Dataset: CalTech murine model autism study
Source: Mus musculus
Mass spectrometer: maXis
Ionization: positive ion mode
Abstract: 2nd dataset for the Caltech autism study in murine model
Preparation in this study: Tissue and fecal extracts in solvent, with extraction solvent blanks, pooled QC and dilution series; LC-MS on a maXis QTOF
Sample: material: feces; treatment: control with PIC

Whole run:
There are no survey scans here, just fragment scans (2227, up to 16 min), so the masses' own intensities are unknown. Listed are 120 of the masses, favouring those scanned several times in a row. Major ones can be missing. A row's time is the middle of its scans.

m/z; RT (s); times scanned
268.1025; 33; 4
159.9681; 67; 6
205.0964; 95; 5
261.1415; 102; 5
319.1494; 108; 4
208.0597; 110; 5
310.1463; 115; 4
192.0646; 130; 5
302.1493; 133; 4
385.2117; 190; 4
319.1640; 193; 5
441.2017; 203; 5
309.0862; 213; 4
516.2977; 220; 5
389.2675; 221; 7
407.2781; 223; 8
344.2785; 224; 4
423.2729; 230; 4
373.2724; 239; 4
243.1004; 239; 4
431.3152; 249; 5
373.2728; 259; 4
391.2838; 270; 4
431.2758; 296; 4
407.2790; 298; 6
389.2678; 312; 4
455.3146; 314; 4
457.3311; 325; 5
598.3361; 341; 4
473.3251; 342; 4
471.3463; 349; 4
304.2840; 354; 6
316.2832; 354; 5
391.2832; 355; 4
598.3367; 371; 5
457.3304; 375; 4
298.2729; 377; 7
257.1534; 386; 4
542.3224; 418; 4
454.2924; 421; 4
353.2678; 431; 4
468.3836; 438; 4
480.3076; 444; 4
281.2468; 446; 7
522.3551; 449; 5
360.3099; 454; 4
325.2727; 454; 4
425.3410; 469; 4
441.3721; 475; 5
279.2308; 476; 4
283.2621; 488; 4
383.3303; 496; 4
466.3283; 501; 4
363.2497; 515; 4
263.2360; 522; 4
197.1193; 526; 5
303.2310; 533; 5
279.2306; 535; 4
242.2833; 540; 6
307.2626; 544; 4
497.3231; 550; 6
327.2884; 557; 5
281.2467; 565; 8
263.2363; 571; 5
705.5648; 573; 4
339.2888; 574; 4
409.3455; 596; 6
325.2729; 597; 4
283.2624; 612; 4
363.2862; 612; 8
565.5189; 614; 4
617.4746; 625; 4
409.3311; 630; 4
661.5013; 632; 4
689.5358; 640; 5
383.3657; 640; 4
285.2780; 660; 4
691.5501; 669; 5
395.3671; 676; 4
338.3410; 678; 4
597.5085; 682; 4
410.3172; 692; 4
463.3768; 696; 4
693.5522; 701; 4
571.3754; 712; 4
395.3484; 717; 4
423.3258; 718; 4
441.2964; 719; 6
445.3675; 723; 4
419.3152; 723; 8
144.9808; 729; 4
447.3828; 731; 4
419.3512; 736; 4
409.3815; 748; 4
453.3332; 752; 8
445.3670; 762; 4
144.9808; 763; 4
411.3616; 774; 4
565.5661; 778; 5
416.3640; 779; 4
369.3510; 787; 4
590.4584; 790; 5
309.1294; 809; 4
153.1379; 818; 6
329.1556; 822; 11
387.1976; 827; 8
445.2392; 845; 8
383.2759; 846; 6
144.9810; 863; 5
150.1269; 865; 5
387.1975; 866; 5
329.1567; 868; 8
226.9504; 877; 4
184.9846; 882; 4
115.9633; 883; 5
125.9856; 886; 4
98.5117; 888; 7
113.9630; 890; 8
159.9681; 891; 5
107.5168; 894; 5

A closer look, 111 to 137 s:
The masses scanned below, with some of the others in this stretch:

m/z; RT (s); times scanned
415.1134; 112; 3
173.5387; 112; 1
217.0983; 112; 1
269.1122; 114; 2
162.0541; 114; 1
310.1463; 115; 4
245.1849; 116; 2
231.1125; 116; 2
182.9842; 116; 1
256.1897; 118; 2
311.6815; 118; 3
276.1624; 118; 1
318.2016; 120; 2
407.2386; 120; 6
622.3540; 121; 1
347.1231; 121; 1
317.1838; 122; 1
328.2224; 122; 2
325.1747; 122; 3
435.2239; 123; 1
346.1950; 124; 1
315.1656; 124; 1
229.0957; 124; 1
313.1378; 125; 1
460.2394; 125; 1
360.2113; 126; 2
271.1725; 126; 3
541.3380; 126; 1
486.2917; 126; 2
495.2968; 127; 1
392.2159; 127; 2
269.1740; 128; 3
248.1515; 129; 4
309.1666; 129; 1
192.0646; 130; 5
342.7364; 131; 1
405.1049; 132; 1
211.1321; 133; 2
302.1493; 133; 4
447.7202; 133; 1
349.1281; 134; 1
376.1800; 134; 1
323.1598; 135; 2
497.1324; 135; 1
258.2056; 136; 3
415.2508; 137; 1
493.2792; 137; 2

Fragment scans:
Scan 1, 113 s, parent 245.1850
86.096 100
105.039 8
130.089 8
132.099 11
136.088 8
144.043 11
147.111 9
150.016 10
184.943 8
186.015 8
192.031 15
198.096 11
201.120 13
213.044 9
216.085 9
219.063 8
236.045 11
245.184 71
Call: Ion C12H25N2O3+, likely [M+H]+ of C12H24N2O3; structure open. Estimated probability 0.90.
Candidates for C12H24N2O3 [M+H]+, with the chance of each:
  0.24 Leucylleucine, CC(C)CC(N)C(=O)NC(CC(C)C)C(=O)O
  0.08 H-Leu-Ile-OH, CCC(C)C(NC(=O)C(N)CC(C)C)C(=O)O
  0.68 none of these

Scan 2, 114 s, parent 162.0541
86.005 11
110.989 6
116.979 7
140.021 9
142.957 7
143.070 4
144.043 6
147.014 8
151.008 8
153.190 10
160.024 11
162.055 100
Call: Ion formula probably C9H8NO2+. Possibly formed in the source.

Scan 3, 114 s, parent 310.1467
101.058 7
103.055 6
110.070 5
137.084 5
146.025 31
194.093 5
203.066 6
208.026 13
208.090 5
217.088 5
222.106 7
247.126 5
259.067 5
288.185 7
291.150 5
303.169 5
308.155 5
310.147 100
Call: Small ions: 110.070 C5H8N3+, 103.055 C8H7+.

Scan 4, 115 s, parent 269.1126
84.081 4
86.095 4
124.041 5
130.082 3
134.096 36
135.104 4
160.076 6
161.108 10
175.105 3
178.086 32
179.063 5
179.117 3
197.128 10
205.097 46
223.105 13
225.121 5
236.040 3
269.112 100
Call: Ion C12H17N2O5+, likely [M+H]+ of C12H16N2O5; structure open. Estimated probability 0.95. Likely class: Carboxylic acids and derivatives.
Candidates for C12H16N2O5 [M+H]+, with the chance of each:
  0.18 NC(CCCCn1c(C=O)ccc1C(=O)O)C(=O)O (in silico)
  0.82 none of these

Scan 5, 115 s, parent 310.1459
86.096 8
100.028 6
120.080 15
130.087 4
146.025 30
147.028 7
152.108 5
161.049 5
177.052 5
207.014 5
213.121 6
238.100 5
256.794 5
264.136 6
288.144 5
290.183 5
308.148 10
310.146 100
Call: Small ions: 120.080 C8H10N+, 86.096 C5H12N+.

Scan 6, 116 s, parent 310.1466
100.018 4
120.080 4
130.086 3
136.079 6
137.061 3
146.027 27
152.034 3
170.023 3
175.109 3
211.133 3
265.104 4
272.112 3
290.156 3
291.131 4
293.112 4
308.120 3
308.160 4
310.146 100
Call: Tentative formulas, best first: C16H24NO3S+, score 0.47. Small ions: 130.086 C6H12NO2+, 120.080 C8H10N+.

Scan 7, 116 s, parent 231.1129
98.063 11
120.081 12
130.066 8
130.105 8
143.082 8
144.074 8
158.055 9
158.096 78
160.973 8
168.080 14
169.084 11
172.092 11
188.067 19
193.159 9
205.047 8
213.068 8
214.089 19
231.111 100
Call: [M+H]+ of C13H14N2O2; a weak lead is Tetrahydroharman-3-carboxylic acid, CC1NC(C(=O)O)Cc2c1[nH]c1ccccc21 or something close to it.

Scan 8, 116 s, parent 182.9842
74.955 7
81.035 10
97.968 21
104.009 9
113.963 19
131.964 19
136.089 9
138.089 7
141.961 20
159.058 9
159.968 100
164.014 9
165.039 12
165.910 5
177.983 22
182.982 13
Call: Likely inorganic or metal-containing ion. Estimated probability 0.80.

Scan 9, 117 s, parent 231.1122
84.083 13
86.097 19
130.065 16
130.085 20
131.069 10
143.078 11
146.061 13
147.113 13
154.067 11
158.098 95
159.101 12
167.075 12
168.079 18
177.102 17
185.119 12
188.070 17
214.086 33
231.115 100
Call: Losses from the precursor: NH3 to 214.086. Small ions: 130.065 C9H8N+, 86.097 C5H12N+.

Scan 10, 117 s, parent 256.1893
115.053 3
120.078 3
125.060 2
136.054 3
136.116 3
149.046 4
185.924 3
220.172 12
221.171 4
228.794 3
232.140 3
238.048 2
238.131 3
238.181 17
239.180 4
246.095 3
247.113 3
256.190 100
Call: Composition C14H26NO3+; not identified further. A better scan would help confirm this.

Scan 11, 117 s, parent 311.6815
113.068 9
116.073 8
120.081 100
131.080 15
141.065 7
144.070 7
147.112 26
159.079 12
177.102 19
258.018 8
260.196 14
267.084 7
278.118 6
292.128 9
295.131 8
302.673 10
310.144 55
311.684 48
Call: No confident match or formula.

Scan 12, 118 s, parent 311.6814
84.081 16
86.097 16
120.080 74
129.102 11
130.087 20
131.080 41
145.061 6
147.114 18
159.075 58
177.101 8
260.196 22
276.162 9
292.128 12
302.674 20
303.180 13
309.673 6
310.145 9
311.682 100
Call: Small ions: 84.081 C5H10N+.

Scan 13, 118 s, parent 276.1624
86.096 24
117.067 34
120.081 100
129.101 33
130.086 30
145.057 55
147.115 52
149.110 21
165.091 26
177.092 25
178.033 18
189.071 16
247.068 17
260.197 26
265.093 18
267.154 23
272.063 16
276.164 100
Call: Small ions: 130.086 C6H12NO2+, 86.096 C5H12N+.

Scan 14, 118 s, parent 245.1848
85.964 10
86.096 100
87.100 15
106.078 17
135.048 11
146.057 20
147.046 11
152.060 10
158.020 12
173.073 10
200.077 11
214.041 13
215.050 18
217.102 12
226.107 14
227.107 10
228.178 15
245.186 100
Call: Ion formula probably C12H25N2O3+.

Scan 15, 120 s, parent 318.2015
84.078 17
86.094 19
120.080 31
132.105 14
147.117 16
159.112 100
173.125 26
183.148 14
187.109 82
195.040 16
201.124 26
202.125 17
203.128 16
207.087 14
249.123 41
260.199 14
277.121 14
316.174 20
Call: Composition C14H28N3O5+; not identified further. A better scan would help confirm this.

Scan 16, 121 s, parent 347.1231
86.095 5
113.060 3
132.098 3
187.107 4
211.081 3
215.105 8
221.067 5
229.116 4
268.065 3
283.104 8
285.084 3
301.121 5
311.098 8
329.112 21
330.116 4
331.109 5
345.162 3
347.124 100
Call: Ion C17H19N2O6+, likely [M+H]+ of C17H18N2O6; structure open.

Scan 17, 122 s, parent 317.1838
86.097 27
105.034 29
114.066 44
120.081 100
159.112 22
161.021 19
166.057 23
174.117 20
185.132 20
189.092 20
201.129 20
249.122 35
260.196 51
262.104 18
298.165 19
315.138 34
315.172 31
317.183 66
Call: Small ions: 120.081 C8H10N+, 86.097 C5H12N+.

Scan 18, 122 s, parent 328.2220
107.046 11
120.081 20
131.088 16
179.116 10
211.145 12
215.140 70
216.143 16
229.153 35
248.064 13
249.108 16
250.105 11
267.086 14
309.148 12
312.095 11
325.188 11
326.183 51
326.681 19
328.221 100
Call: Composition C16H30N3O4+; not identified further. A better scan would help confirm this.

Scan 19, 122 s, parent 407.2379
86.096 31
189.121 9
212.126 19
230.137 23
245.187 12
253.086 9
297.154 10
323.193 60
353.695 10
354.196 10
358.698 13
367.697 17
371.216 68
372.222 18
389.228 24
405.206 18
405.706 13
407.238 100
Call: Ion formula probably C18H35N2O8+. Estimated probability 0.57.

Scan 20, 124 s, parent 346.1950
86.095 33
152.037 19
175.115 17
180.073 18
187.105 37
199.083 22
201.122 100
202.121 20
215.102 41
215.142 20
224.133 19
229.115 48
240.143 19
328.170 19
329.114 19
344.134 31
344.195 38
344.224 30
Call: Ion formula probably C15H28N3O6+. A better scan would help confirm this.

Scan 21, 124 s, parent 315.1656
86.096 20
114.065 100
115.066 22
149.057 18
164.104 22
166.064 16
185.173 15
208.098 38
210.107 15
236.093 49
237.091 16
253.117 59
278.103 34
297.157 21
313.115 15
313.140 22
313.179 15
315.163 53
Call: Small ions: 114.065 C4H8N3O+, 86.096 C5H12N+.

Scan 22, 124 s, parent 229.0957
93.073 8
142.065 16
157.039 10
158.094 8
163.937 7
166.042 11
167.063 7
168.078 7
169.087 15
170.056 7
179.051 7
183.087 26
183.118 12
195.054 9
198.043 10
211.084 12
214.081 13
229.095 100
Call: Ion formula probably C13H13N2O2+. The call may need more than this one scan.

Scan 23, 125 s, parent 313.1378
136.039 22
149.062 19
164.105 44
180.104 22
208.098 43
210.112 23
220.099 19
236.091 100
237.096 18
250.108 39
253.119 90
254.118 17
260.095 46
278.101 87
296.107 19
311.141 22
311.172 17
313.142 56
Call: Losses from the precursor: H2O + NH3 to 278.101.

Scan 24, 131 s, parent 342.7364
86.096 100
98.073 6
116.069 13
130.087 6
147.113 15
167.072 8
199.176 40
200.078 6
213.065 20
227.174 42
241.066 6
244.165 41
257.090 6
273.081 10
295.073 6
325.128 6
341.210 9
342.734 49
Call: Small ions: 86.096 C5H12N+.

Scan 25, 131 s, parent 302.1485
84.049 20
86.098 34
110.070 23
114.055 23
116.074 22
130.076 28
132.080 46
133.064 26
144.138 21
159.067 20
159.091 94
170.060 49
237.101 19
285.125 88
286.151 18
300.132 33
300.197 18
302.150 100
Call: [M+H]+ of C16H19N3O3; probably trp-pro, NC(Cc1c[nH]c2ccccc12)C(=O)N1CCCC1C(=O)O or a near isomer.

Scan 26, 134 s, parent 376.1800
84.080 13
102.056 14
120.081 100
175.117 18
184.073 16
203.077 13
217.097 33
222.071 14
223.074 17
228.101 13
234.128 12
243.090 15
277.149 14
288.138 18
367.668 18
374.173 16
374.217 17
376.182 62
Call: Small ions: 120.081 C8H10N+, 84.080 C5H10N+.

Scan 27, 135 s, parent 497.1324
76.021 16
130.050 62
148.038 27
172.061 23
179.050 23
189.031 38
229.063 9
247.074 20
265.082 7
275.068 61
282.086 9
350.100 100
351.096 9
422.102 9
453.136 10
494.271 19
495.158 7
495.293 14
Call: Ion C20H25N4O9S+, likely [M+H]+ of C20H24N4O9S; structure open. Estimated probability 0.78.

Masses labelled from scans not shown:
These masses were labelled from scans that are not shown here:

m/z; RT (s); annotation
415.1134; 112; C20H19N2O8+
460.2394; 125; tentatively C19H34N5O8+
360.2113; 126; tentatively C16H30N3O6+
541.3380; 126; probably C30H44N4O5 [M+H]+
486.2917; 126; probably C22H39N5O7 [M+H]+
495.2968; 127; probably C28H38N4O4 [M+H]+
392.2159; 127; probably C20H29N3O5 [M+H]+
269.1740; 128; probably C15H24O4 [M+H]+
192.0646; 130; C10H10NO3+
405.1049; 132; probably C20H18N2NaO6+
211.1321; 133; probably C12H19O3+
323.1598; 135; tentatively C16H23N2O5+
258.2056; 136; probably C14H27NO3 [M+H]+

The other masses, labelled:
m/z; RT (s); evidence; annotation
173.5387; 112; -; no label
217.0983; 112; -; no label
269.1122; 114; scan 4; probably C12H16N2O5 [M+H]+
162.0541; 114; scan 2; tentatively C9H8NO2+
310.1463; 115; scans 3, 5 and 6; no label
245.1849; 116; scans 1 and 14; probably C12H24N2O3 [M+H]+
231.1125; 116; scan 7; tentatively Tetrahydroharman-3-carboxylic acid or an isomer, C13H14N2O2 [M+H]+
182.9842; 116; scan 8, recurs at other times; probably an inorganic or metal-containing ion (perhaps background, or a peak's tail)
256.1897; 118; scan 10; probably C14H26NO3+
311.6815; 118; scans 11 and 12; no label
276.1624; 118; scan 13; no label
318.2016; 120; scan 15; probably C14H28N3O5+
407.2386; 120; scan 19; tentatively C18H35N2O8+
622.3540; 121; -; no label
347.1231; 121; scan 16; probably C17H18N2O6 [M+H]+
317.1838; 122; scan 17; no label
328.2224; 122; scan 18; probably C16H30N3O4+
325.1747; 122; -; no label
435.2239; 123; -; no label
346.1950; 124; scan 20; tentatively C15H28N3O6+
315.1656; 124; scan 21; no label
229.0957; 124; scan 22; tentatively C13H13N2O2+
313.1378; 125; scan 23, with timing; probably [M+2Na-H]+ of the molecule that gives 269.1740 (C15H24O4)
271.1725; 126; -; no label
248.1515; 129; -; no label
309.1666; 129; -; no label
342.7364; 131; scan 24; no label
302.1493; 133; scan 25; likely trp-pro or an isomer, C16H19N3O3 [M+H]+
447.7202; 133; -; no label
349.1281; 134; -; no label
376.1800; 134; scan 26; no label
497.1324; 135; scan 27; probably C20H24N4O9S [M+H]+
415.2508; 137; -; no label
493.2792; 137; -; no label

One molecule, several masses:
- At 128 s, 2 masses probably come from one molecule, C15H24O4: 269.1740 [M+H]+ and 313.1378 [M+2Na-H]+.